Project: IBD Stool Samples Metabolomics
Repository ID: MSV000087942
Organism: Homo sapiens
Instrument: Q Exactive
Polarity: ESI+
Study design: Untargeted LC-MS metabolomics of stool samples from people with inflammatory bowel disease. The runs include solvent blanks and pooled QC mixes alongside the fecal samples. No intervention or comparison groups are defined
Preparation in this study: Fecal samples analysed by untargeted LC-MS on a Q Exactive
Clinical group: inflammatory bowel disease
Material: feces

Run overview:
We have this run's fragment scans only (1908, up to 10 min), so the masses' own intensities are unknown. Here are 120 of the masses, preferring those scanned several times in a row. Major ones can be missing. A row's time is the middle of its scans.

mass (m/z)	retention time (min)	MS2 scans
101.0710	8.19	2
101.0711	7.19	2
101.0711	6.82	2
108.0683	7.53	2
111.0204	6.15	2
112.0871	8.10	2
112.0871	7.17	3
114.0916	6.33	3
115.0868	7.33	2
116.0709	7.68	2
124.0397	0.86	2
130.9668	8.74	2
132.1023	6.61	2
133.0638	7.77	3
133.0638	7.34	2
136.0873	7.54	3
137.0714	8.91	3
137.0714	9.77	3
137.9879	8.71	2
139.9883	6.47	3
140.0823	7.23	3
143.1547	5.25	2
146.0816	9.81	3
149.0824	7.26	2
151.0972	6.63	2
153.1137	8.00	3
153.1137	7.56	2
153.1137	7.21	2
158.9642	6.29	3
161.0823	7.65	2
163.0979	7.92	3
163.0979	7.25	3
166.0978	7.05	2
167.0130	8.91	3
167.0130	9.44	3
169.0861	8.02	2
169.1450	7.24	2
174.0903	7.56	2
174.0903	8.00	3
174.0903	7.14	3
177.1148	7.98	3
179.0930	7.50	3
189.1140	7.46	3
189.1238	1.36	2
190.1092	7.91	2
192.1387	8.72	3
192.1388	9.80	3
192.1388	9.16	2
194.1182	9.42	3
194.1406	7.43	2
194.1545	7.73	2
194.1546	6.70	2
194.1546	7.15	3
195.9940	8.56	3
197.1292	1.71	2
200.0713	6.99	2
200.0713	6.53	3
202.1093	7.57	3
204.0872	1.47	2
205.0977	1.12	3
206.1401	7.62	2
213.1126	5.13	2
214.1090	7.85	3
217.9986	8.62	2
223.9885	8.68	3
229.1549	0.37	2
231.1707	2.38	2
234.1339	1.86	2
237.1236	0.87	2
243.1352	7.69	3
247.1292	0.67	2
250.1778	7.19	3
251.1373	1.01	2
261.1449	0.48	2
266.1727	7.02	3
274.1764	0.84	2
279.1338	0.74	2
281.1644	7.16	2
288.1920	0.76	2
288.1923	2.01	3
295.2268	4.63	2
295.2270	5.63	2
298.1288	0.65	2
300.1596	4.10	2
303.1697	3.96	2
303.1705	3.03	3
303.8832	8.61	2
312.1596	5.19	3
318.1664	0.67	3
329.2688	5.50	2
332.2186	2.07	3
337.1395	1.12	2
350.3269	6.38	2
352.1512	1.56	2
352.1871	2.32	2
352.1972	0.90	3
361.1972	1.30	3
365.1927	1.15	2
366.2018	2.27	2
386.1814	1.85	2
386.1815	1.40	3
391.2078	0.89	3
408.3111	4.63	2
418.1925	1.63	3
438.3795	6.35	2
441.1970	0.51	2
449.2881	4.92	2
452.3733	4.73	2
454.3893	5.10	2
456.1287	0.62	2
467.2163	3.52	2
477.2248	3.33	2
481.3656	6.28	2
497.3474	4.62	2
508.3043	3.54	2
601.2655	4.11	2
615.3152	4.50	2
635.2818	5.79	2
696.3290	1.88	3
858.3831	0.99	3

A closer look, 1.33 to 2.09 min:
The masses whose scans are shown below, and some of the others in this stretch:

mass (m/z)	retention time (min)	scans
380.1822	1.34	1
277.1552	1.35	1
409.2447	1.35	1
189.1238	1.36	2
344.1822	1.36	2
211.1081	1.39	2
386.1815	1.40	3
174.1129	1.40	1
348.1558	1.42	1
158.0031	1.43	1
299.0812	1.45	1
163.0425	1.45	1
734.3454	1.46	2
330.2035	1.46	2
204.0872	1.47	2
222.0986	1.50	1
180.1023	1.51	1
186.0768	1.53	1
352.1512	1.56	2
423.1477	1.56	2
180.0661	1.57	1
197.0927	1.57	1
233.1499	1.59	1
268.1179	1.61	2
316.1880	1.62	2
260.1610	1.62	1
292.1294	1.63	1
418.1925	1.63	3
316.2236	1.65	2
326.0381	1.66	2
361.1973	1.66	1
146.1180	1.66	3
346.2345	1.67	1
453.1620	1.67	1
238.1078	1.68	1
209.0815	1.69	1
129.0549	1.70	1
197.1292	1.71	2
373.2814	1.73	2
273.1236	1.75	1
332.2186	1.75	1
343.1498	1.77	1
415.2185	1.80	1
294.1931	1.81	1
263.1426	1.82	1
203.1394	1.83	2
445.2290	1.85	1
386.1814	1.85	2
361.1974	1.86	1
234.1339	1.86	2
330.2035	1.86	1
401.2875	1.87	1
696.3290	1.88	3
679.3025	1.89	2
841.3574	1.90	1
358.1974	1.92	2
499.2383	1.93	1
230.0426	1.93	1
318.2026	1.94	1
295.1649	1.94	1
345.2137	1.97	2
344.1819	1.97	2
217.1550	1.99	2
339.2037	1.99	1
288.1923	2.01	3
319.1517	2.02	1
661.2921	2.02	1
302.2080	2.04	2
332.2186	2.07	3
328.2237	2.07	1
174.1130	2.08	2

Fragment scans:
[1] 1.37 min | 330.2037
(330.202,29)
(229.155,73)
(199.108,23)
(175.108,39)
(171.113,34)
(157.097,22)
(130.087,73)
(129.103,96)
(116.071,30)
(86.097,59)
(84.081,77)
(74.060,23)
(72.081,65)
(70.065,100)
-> C15H28N3O5+; most likely C15H27N3O5 as [M+H]+. No structure assigned. (p = 0.85).
Assigned peaks: m/z 70.065 C4H8N+; m/z 72.081 C4H10N+; m/z 74.060 C3H8NO+; m/z 84.081 C5H10N+; m/z 86.097 C5H12N+; m/z 116.071 C5H10NO2+; m/z 129.103 C6H13N2O+; m/z 130.087 C6H12NO2+; m/z 157.097 C7H13N2O2+; m/z 171.113 C8H15N2O2+; m/z 175.108 C7H15N2O3+; m/z 199.108 C9H15N2O3+; m/z 229.155 C11H21N2O3+; m/z 330.202 precursor

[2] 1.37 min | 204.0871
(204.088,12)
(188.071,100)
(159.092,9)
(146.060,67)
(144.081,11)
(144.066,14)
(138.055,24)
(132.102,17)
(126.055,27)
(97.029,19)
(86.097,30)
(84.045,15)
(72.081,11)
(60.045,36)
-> Tentative composition C8H14NO5+. (p = 0.76).
Assigned peaks: m/z 60.045 C2H6NO+; m/z 72.081 C4H10N+; m/z 84.045 C4H6NO+; m/z 86.097 C5H12N+; m/z 97.029 C5H5O2+; m/z 126.055 C6H8NO2+ (loss of C2H6O3); m/z 132.102 C6H14NO2+ (loss of C2O3); m/z 138.055 C7H8NO2+; m/z 144.066 C6H10NO3+ (loss of C2H4O2); m/z 204.088 precursor
Ranked candidates for C8H15NO6 [M+H-H2O]+: N-acetylglucosamine, CC(=O)NC1C(O)OC(CO)C(O)C1O, p=0.11; N-Acetyl-glucopyranosylamine, CC(=O)NC1OC(CO)C(O)C(O)C1O, p=0.07; other, p=0.82

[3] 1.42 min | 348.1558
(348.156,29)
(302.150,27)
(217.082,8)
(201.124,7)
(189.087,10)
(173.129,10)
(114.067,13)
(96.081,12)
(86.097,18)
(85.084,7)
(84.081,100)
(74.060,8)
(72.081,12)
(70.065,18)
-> Tentative composition C17H22N3O5+. This ion alone may not settle the call. (p = 0.56).
Assigned peaks: m/z 70.065 C4H8N+; m/z 72.081 C4H10N+; m/z 74.060 C3H8NO+; m/z 84.081 C5H10N+; m/z 86.097 C5H12N+; m/z 96.081 C6H10N+; m/z 114.067 C4H8N3O+; m/z 173.129 C8H17N2O2+; m/z 189.087 C7H13N2O4+; m/z 201.124 C9H17N2O3+; m/z 217.082 C8H13N2O5+; m/z 302.150 C16H20N3O3+ (loss of CH2O2); m/z 348.156 precursor

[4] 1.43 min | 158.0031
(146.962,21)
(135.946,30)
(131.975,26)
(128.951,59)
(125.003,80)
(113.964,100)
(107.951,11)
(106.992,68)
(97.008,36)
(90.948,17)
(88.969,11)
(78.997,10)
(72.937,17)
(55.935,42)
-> Likely inorganic or metal-containing ion. A better scan would help confirm this. (p = 0.78)

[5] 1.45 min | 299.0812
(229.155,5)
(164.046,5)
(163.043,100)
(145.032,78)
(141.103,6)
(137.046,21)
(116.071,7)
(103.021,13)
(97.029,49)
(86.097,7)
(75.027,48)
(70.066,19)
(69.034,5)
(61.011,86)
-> [M+H]+ of 5'-Methylthioinosine (C11H14N4O4S); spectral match. CSCC1OC(n2cnc3c(=O)nc[nH]c32)C(O)C1O. Class: Nucleosides, nucleotides, and analogues > 5-deoxyribonucleosides.
Assigned peaks: m/z 61.011 C2H5S+; m/z 69.034 C4H5O+; m/z 75.027 C3H7S+; m/z 97.029 C5H5O2+; m/z 103.021 C4H7OS+; m/z 137.046 C5H5N4O+; m/z 145.032 C6H9O2S+; m/z 163.043 C6H11O3S+

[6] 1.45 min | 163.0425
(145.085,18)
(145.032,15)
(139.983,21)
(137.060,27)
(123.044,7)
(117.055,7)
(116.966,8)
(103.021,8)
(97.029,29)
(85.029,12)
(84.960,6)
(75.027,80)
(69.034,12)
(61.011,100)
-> [M+H]+ of C6H10O3S; best candidate, uncertain: 5-methylsulfanyl-3-oxopentanoic acid, CSCCC(=O)CC(=O)O. (p = 0.50).
Assigned peaks: m/z 61.011 C2H5S+; m/z 69.034 C4H5O+ (loss of C2H6O2S); m/z 75.027 C3H7S+ (loss of C3H4O3); m/z 85.029 C4H5O2+ (loss of C2H6OS); m/z 97.029 C5H5O2+; m/z 103.021 C4H7OS+ (loss of C2H4O2); m/z 117.055 C5H9O3+ (loss of CH2S); m/z 145.032 C6H9O2S+ (loss of H2O)
Ranked candidates for C6H10O3S [M+H]+: 5-methylsulfanyl-3-oxopentanoic acid, CSCCC(=O)CC(=O)O, p=0.50; other, p=0.50

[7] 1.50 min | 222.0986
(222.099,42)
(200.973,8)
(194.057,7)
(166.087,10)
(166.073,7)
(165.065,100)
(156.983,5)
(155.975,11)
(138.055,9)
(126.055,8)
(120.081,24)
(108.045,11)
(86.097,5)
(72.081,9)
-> Tentatively Isosepiapterin, CCC(=O)C1=Nc2c([nH]c(N)nc2=O)NC1 or a related isomer (C9H11N5O2, [M+H]+). (p = 0.56).
Assigned peaks: m/z 108.045 C6H6NO+; m/z 126.055 C6H8NO2+ (loss of C3H4N4); m/z 138.055 C7H8NO2+ (loss of C2H4N4); m/z 165.065 C6H7N5O+•; m/z 166.073 C6H8N5O+ (loss of C3H4O); m/z 222.099 precursor
Ranked candidates: Isosepiapterin, CCC(=O)C1=Nc2c([nH]c(N)nc2=O)NC1 as [M+H]+, p=0.36; Dihydrobiopterin, CC(O)C(O)C1=Nc2c([nH]c(N)nc2=O)NC1 as [M+H-H2O]+, p=0.05; other, p=0.59

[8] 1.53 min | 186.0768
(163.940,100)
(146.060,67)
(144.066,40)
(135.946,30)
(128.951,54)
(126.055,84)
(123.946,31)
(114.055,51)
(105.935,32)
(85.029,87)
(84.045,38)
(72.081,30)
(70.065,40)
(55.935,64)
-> Tentative composition C8H12NO4+. A better scan would help confirm this.

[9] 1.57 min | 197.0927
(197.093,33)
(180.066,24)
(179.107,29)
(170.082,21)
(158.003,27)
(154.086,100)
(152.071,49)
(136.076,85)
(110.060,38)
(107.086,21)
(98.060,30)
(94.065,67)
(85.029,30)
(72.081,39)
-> Tentative composition C9H13N2O3+. (p = 0.88).
Assigned peaks: m/z 72.081 C4H10N+; m/z 85.029 C4H5O2+; m/z 94.065 C6H8N+; m/z 98.060 C5H8NO+ (loss of C4H5NO2); m/z 107.086 C8H11+ (loss of CH2N2O3); m/z 110.060 C6H8NO+ (loss of C3H5NO2); m/z 136.076 C8H10NO+ (loss of CH3NO2); m/z 152.071 C8H10NO2+ (loss of CH3NO); m/z 154.086 C8H12NO2+ (loss of HNCO); m/z 170.082 C8H12NO3+ (loss of HCN); m/z 180.066 C9H10NO3+ (loss of NH3); m/z 197.093 precursor
Ranked candidates for C9H9NO3 [M+NH4]+: 4-Acetamidobenzoic acid, CC(=O)Nc1ccc(C(=O)O)cc1, p=0.45; other, p=0.55

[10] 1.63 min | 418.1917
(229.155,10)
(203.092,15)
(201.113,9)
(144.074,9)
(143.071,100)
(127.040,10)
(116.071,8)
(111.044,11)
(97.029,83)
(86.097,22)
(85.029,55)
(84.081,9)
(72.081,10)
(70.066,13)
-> Composition C15H32NO12+; not identified further. (p = 0.98).
Assigned peaks: m/z 85.029 C4H5O2+; m/z 97.029 C5H5O2+; m/z 111.044 C6H7O2+; m/z 127.040 C6H7O3+; m/z 143.071 C7H11O3+; m/z 201.113 C10H17O4+; m/z 203.092 C9H15O5+

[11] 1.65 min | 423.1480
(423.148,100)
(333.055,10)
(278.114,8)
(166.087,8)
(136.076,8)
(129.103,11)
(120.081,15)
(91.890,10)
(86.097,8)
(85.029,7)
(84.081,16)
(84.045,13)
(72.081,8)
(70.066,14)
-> Small ions: 166.087 C9H12NO2+, 136.076 C8H10NO+, 129.103 C6H13N2O+, 120.081 C8H10N+, 86.097 C5H12N+, 85.029 C4H5O2+, 84.081 C5H10N+, 84.045 C4H6NO+, 72.081 C4H10N+, 70.066 C4H8N+.

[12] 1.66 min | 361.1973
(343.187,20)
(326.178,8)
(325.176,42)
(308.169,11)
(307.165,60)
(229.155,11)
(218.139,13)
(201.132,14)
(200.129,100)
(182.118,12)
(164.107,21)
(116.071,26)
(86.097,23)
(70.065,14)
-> C16H29N2O7+; most likely C16H28N2O7 as [M+H]+. No structure assigned. (p = 0.77). Likely class: Carboxylic acids and derivatives.
Assigned peaks: m/z 70.065 C4H8N+; m/z 86.097 C5H12N+; m/z 116.071 C5H10NO2+; m/z 164.107 C10H14NO+; m/z 182.118 C10H16NO2+; m/z 200.129 C10H18NO3+; m/z 218.139 C10H20NO4+; m/z 229.155 C11H21N2O3+; m/z 307.165 C16H23N2O4+ (loss of 3 H2O); m/z 325.176 C16H25N2O5+ (loss of 2 H2O); m/z 343.187 C16H27N2O6+ (loss of H2O)

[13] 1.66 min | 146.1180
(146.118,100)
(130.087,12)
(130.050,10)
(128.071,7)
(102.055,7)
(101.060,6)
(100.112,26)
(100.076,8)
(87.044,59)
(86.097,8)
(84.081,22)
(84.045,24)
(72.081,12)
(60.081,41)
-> Composition C7H16NO2+; not identified further. (p = 1.00).
Assigned peaks: m/z 60.081 C3H10N+ (loss of C4H6O2); m/z 72.081 C4H10N+ (loss of C3H6O2); m/z 84.045 C4H6NO+; m/z 84.081 C5H10N+ (loss of C2H6O2); m/z 86.097 C5H12N+ (loss of C2H4O2); m/z 87.044 C4H7O2+ (loss of C3H9N); m/z 100.076 C5H10NO+ (loss of C2H6O); m/z 100.112 C6H14N+ (loss of CH2O2); m/z 101.060 C5H9O2+ (loss of C2H7N); m/z 102.055 C4H8NO2+ (loss of C3H8); m/z 130.087 C6H12NO2+ (loss of CH4); m/z 146.118 precursor

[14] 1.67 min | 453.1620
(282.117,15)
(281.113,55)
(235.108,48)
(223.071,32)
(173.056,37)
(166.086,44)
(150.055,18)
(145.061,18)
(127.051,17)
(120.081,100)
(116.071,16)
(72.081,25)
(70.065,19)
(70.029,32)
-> C19H25N4O9+; most likely C19H24N4O9 as [M+H]+. No structure assigned. (p = 0.95). Likely class: Polypeptides.
Assigned peaks: m/z 70.029 C3H4NO+; m/z 70.065 C4H8N+; m/z 72.081 C4H10N+; m/z 116.071 C5H10NO2+; m/z 120.081 C8H10N+; m/z 127.051 C5H7N2O2+; m/z 145.061 C5H9N2O3+; m/z 150.055 C8H8NO2+; m/z 166.086 C9H12NO2+; m/z 173.056 C6H9N2O4+; m/z 223.071 C10H11N2O4+; m/z 235.108 C12H15N2O3+; m/z 281.113 C13H17N2O5+
Ranked candidates for C19H24N4O9 [M+H]+: NC(CC(=O)O)C(=O)NCC(=O)NC(CC(=O)O)C(=O)NC(Cc1ccccc1)C(=O)O (in silico), p=0.13; NC(CC(=O)O)C(=O)NCC(=O)NC(CC(=O)NC(Cc1ccccc1)C(=O)O)C(=O)O (in silico), p=0.03; other, p=0.84

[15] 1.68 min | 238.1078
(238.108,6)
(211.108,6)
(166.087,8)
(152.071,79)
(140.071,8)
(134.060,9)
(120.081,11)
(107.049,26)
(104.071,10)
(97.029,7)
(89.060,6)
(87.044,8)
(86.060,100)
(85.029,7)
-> C12H16NO4+; most likely C12H15NO4 as [M+H]+. No structure assigned. (p = 0.94). Likely class: Carboxylic acids and derivatives.
Assigned peaks: m/z 85.029 C4H5O2+; m/z 86.060 C4H8NO+; m/z 87.044 C4H7O2+; m/z 89.060 C4H9O2+; m/z 97.029 C5H5O2+; m/z 104.071 C4H10NO2+; m/z 107.049 C7H7O+; m/z 120.081 C8H10N+; m/z 134.060 C8H8NO+; m/z 140.071 C7H10NO2+ (loss of C5H6O2); m/z 152.071 C8H10NO2+ (loss of C4H6O2); m/z 166.087 C9H12NO2+ (loss of C3H4O2); m/z 238.108 precursor
Ranked candidates for C12H15NO4 [M+H]+: 4-[[2-(4-hydroxyphenyl)acetyl]amino]butanoic acid, O=C(O)CCCNC(=O)Cc1ccc(O)cc1 (in silico), p=0.15; other, p=0.85

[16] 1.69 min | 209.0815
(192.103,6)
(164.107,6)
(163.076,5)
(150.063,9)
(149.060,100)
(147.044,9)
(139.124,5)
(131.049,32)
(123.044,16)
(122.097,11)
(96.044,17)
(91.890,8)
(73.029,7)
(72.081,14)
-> Composition C11H13O4+; not identified further. (p = 1.00).
Assigned peaks: m/z 73.029 C3H5O2+; m/z 123.044 C7H7O2+ (loss of C4H6O2); m/z 131.049 C9H7O+ (loss of C2H6O3); m/z 147.044 C9H7O2+ (loss of C2H6O2); m/z 149.060 C9H9O2+ (loss of C2H4O2); m/z 163.076 C10H11O2+ (loss of CH2O2)

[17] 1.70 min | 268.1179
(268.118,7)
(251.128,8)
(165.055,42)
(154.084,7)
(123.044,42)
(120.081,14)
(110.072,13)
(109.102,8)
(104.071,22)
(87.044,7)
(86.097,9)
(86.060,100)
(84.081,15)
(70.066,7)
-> C13H18NO5+; most likely C13H17NO5 as [M+H]+. No structure assigned. (p = 0.95). Likely class: Carboxylic acids and derivatives.
Assigned peaks: m/z 70.066 C4H8N+; m/z 84.081 C5H10N+; m/z 86.060 C4H8NO+; m/z 86.097 C5H12N+; m/z 87.044 C4H7O2+; m/z 104.071 C4H10NO2+; m/z 109.102 C8H13+; m/z 120.081 C8H10N+; m/z 123.044 C7H7O2+; m/z 165.055 C9H9O3+; m/z 268.118 precursor
Ranked candidates for C13H17NO5 [M+H]+: O=C(O)CCCNC(=O)CCc1ccc(O)c(O)c1 (in silico), p=0.22; other, p=0.78

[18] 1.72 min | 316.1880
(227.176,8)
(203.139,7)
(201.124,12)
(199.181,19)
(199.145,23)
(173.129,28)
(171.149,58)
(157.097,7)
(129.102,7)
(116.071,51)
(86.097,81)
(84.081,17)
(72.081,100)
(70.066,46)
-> C14H26N3O5+; most likely C14H25N3O5 as [M+H]+. No structure assigned. (p = 0.99).
Assigned peaks: m/z 70.066 C4H8N+; m/z 72.081 C4H10N+; m/z 84.081 C5H10N+; m/z 86.097 C5H12N+; m/z 116.071 C5H10NO2+; m/z 129.102 C6H13N2O+; m/z 157.097 C7H13N2O2+; m/z 171.149 C9H19N2O+; m/z 173.129 C8H17N2O2+; m/z 199.145 C10H19N2O2+; m/z 199.181 C11H23N2O+; m/z 201.124 C9H17N2O3+; m/z 203.139 C9H19N2O3+; m/z 227.176 C12H23N2O2+ (loss of C2H3NO3)

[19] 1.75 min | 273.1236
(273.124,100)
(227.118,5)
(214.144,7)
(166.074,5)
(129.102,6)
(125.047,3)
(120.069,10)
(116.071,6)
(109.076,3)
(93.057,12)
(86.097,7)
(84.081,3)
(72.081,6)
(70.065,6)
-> Composition C15H17N2O3+; not identified further. (p = 0.92).
Assigned peaks: m/z 70.065 C4H8N+; m/z 72.081 C4H10N+; m/z 84.081 C5H10N+; m/z 86.097 C5H12N+; m/z 93.057 C6H7N+•; m/z 109.076 C6H9N2+; m/z 116.071 C5H10NO2+; m/z 120.069 C7H8N2+•; m/z 125.047 C6H7NO2+•; m/z 166.074 C8H10N2O2+•; m/z 227.118 C14H15N2O+ (loss of CH2O2); m/z 273.124 precursor

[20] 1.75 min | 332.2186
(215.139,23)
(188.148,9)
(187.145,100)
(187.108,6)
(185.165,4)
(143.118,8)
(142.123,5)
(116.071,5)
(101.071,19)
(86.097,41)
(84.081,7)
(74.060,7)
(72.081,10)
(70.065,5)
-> C15H30N3O5+; most likely C15H29N3O5 as [M+H]+. No structure assigned. (p = 0.98). Likely class: Carboxylic acids and derivatives.
Assigned peaks: m/z 70.065 C4H8N+; m/z 72.081 C4H10N+; m/z 74.060 C3H8NO+; m/z 84.081 C5H10N+; m/z 86.097 C5H12N+; m/z 101.071 C4H9N2O+; m/z 116.071 C5H10NO2+; m/z 142.123 C8H16NO+; m/z 143.118 C7H15N2O+; m/z 185.165 C10H21N2O+; m/z 187.108 C8H15N2O3+; m/z 187.145 C9H19N2O2+; m/z 215.139 C10H19N2O3+
Ranked candidates for C15H29N3O5 [M+H]+: Thr-Leu-Val, CC(C)CC(NC(=O)C(N)C(C)O)C(=O)NC(C(=O)O)C(C)C, p=0.16; Thr-Ile-Val, CCC(C)C(NC(=O)C(N)C(C)O)C(=O)NC(C(=O)O)C(C)C, p=0.11; other, p=0.73

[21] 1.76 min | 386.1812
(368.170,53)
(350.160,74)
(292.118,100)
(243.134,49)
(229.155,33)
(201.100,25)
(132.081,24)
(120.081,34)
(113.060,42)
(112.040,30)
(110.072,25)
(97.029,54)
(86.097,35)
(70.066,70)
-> Tentative composition C18H28NO8+. (p = 0.70).
Assigned peaks: m/z 70.066 C4H8N+; m/z 86.097 C5H12N+; m/z 97.029 C5H5O2+; m/z 112.040 C5H6NO2+; m/z 113.060 C6H9O2+; m/z 120.081 C8H10N+; m/z 132.081 C9H10N+; m/z 292.118 C15H18NO5+; m/z 350.160 C18H24NO6+ (loss of 2 H2O); m/z 368.170 C18H26NO7+ (loss of H2O)

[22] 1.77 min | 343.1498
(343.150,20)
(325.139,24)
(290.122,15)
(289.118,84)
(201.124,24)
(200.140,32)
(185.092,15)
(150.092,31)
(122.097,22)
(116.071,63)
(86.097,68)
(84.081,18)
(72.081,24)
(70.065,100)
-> Losses from the precursor: H2O to 325.139, 3 H2O to 289.118. Formula candidates: C15H23N2O7+, score 0.88. The first would be C15H22N2O7 as [M+H]+. If C15H23N2O7+: fragment formulas: 325.139 C15H21N2O6+, 289.118 C15H17N2O4+, 201.124 C9H17N2O3+, 185.092 C8H13N2O3+, 150.092 C9H12NO+, 122.097 C8H12N+, 116.071 C5H10NO2+, 86.097 C5H12N+, 84.081 C5H10N+, 72.081 C4H10N+, 70.065 C4H8N+.

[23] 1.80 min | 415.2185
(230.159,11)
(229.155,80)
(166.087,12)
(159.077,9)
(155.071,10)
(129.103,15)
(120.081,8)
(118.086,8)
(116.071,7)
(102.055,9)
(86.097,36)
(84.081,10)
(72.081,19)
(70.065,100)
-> C18H31N4O7+; most likely C18H30N4O7 as [M+H]+. No structure assigned. (p = 0.95).
Assigned peaks: m/z 70.065 C4H8N+; m/z 72.081 C4H10N+; m/z 84.081 C5H10N+; m/z 86.097 C5H12N+; m/z 102.055 C4H8NO2+; m/z 116.071 C5H10NO2+; m/z 118.086 C5H12NO2+; m/z 120.081 C8H10N+; m/z 129.103 C6H13N2O+; m/z 155.071 C8H11O3+; m/z 159.077 C6H11N2O3+; m/z 166.087 C9H12NO2+; m/z 229.155 C11H21N2O3+

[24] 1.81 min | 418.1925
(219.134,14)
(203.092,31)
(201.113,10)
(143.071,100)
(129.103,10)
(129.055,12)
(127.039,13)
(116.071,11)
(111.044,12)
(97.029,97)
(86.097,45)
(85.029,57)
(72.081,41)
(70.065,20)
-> Composition C15H32NO12+; not identified further. (p = 0.98).
Assigned peaks: m/z 85.029 C4H5O2+; m/z 97.029 C5H5O2+; m/z 111.044 C6H7O2+; m/z 127.039 C6H7O3+; m/z 129.055 C6H9O3+; m/z 143.071 C7H11O3+; m/z 201.113 C10H17O4+; m/z 203.092 C9H15O5+

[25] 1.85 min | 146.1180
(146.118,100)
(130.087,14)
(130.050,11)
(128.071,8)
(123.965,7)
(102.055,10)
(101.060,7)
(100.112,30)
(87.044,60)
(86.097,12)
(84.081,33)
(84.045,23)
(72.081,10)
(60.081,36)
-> Composition C7H16NO2+; not identified further. (p = 1.00).
Assigned peaks: m/z 60.081 C3H10N+ (loss of C4H6O2); m/z 72.081 C4H10N+ (loss of C3H6O2); m/z 84.045 C4H6NO+; m/z 84.081 C5H10N+ (loss of C2H6O2); m/z 86.097 C5H12N+ (loss of C2H4O2); m/z 87.044 C4H7O2+ (loss of C3H9N); m/z 100.112 C6H14N+ (loss of CH2O2); m/z 101.060 C5H9O2+ (loss of C2H7N); m/z 102.055 C4H8NO2+ (loss of C3H8); m/z 130.087 C6H12NO2+ (loss of CH4); m/z 146.118 precursor

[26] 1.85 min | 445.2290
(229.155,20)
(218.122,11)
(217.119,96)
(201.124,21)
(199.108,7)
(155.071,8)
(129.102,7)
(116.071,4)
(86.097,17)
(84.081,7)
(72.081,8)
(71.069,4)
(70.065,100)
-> C19H33N4O8+; most likely C19H32N4O8 as [M+H]+. No structure assigned. (p = 0.98). Likely class: Polypeptides.
Assigned peaks: m/z 70.065 C4H8N+; m/z 72.081 C4H10N+; m/z 84.081 C5H10N+; m/z 86.097 C5H12N+; m/z 116.071 C5H10NO2+; m/z 129.102 C6H13N2O+; m/z 155.071 C8H11O3+; m/z 199.108 C9H15N2O3+; m/z 201.124 C9H17N2O3+; m/z 217.119 C9H17N2O4+; m/z 229.155 C11H21N2O3+

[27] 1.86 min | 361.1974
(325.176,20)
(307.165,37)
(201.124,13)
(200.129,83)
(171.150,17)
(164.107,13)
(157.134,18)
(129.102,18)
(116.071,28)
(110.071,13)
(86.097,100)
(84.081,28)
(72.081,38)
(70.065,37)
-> C16H29N2O7+; most likely C16H28N2O7 as [M+H]+. No structure assigned. (p = 0.85). Likely class: Carboxylic acids and derivatives.
Assigned peaks: m/z 70.065 C4H8N+; m/z 72.081 C4H10N+; m/z 84.081 C5H10N+; m/z 86.097 C5H12N+; m/z 116.071 C5H10NO2+; m/z 129.102 C6H13N2O+; m/z 157.134 C8H17N2O+; m/z 164.107 C10H14NO+; m/z 171.150 C9H19N2O+; m/z 200.129 C10H18NO3+; m/z 201.124 C9H17N2O3+; m/z 307.165 C16H23N2O4+ (loss of 3 H2O); m/z 325.176 C16H25N2O5+ (loss of 2 H2O)

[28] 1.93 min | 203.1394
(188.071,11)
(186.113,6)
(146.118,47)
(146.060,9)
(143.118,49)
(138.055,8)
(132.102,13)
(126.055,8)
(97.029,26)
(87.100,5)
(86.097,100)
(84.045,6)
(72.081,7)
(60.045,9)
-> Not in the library, but it fragments like Gly-Ile (CCC(C)C(NC(=O)CN)C(=O)O) offset by +14.0157 = +CH2. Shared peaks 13, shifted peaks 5. So [M+H]+ of C9H18N2O3. Treat the relationship as a lead only.
Assigned peaks: m/z 60.045 C2H6NO+; m/z 72.081 C4H10N+; m/z 84.045 C4H6NO+; m/z 86.097 C5H12N+; m/z 126.055 C6H8NO2+; m/z 132.102 C6H14NO2+ (loss of C3H5NO); m/z 143.118 C7H15N2O+ (loss of C2H4O2); m/z 146.118 C7H16NO2+ (loss of C2H3NO)

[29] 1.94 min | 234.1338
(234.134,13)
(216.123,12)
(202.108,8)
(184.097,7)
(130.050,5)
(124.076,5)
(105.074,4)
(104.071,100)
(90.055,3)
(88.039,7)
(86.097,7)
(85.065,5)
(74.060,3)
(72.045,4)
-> [M+H]+ of C10H19NO5; best candidate, uncertain: Methyl pantothenate, COC(=O)CCNC(=O)C(O)C(C)(C)CO. (p = 0.65). Likely class: Carboxylic acids and derivatives.
Assigned peaks: m/z 72.045 C3H6NO+; m/z 85.065 C5H9O+; m/z 86.097 C5H12N+; m/z 88.039 C3H6NO2+; m/z 104.071 C4H10NO2+; m/z 124.076 C7H10NO+; m/z 130.050 C5H8NO3+; m/z 184.097 C9H14NO3+; m/z 202.108 C9H16NO4+ (loss of CH4O); m/z 216.123 C10H18NO4+ (loss of H2O); m/z 234.134 precursor
Ranked candidates for C10H19NO5 [M+H]+: Methyl pantothenate, COC(=O)CCNC(=O)C(O)C(C)(C)CO, p=0.65; other, p=0.35

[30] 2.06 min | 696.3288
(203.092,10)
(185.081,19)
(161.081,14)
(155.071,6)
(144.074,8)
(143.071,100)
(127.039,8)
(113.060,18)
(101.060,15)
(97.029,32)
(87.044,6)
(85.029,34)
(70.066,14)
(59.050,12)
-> Tentative composition C27H54NO19+. (p = 0.67).
Assigned peaks: m/z 59.050 C3H7O+; m/z 85.029 C4H5O2+; m/z 87.044 C4H7O2+; m/z 97.029 C5H5O2+; m/z 101.060 C5H9O2+; m/z 113.060 C6H9O2+; m/z 127.039 C6H7O3+; m/z 143.071 C7H11O3+; m/z 155.071 C8H11O3+; m/z 161.081 C7H13O4+; m/z 185.081 C9H13O4+; m/z 203.092 C9H15O5+

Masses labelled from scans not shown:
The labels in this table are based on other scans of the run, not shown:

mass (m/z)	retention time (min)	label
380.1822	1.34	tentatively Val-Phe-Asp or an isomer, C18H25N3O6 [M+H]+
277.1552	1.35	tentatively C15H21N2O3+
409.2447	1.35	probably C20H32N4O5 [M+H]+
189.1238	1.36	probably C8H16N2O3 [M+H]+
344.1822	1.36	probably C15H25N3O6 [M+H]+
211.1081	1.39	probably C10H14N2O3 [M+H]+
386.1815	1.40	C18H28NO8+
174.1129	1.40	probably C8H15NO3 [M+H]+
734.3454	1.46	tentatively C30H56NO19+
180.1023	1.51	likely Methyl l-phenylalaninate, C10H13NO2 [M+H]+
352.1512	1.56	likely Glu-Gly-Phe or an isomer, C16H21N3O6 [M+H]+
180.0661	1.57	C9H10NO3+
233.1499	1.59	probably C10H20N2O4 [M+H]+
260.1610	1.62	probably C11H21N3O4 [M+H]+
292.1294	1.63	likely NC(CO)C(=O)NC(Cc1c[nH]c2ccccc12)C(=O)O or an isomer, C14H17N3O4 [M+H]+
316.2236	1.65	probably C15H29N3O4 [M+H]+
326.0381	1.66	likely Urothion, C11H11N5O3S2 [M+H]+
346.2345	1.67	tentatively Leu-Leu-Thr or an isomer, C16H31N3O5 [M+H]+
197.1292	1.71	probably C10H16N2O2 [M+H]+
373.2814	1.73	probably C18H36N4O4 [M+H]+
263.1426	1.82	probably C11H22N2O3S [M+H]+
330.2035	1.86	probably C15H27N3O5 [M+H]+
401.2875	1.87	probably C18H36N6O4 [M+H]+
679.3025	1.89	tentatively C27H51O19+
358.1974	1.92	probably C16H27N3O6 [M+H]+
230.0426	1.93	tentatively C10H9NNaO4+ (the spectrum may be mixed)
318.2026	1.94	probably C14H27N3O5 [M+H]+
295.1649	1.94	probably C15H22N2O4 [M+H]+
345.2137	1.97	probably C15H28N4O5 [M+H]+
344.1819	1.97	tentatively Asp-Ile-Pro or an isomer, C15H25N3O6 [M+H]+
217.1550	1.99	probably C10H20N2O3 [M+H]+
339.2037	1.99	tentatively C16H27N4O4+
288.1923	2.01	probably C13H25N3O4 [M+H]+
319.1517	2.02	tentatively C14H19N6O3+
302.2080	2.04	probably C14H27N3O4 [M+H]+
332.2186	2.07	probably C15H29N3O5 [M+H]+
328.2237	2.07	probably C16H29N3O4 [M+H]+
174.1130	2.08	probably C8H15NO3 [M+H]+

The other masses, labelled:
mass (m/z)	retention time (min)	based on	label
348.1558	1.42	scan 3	tentatively C17H22N3O5+
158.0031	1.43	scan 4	probably an inorganic or metal-containing ion
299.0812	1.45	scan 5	putatively 5'-Methylthioinosine, C11H14N4O4S [M+H]+
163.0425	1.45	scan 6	tentatively 5-methylsulfanyl-3-oxopentanoic acid, C6H10O3S [M+H]+
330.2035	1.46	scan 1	probably C15H27N3O5 [M+H]+
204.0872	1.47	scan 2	tentatively C8H14NO5+
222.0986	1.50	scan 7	tentatively Isosepiapterin or an isomer, C9H11N5O2 [M+H]+
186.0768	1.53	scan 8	tentatively C8H12NO4+
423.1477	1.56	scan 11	unassigned
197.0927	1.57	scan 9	tentatively C9H13N2O3+
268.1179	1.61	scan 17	probably C13H17NO5 [M+H]+
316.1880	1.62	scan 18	probably C14H25N3O5 [M+H]+
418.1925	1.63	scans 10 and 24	C15H32NO12+
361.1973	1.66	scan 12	probably C16H28N2O7 [M+H]+
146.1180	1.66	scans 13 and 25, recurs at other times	C7H16NO2+ (perhaps background, or a peak's tail)
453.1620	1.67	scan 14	probably C19H24N4O9 [M+H]+
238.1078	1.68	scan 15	probably C12H15NO4 [M+H]+
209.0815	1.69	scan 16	C11H13O4+
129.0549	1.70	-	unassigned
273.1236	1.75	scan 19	C15H17N2O3+
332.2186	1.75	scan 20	probably C15H29N3O5 [M+H]+
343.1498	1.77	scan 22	unassigned
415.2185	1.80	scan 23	probably C18H30N4O7 [M+H]+
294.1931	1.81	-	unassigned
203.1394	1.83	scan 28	probably C9H18N2O3 [M+H]+
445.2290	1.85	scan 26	probably C19H32N4O8 [M+H]+
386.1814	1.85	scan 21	tentatively C18H28NO8+
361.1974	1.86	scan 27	probably C16H28N2O7 [M+H]+
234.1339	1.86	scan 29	tentatively Methyl pantothenate, C10H19NO5 [M+H]+
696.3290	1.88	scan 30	tentatively C27H54NO19+
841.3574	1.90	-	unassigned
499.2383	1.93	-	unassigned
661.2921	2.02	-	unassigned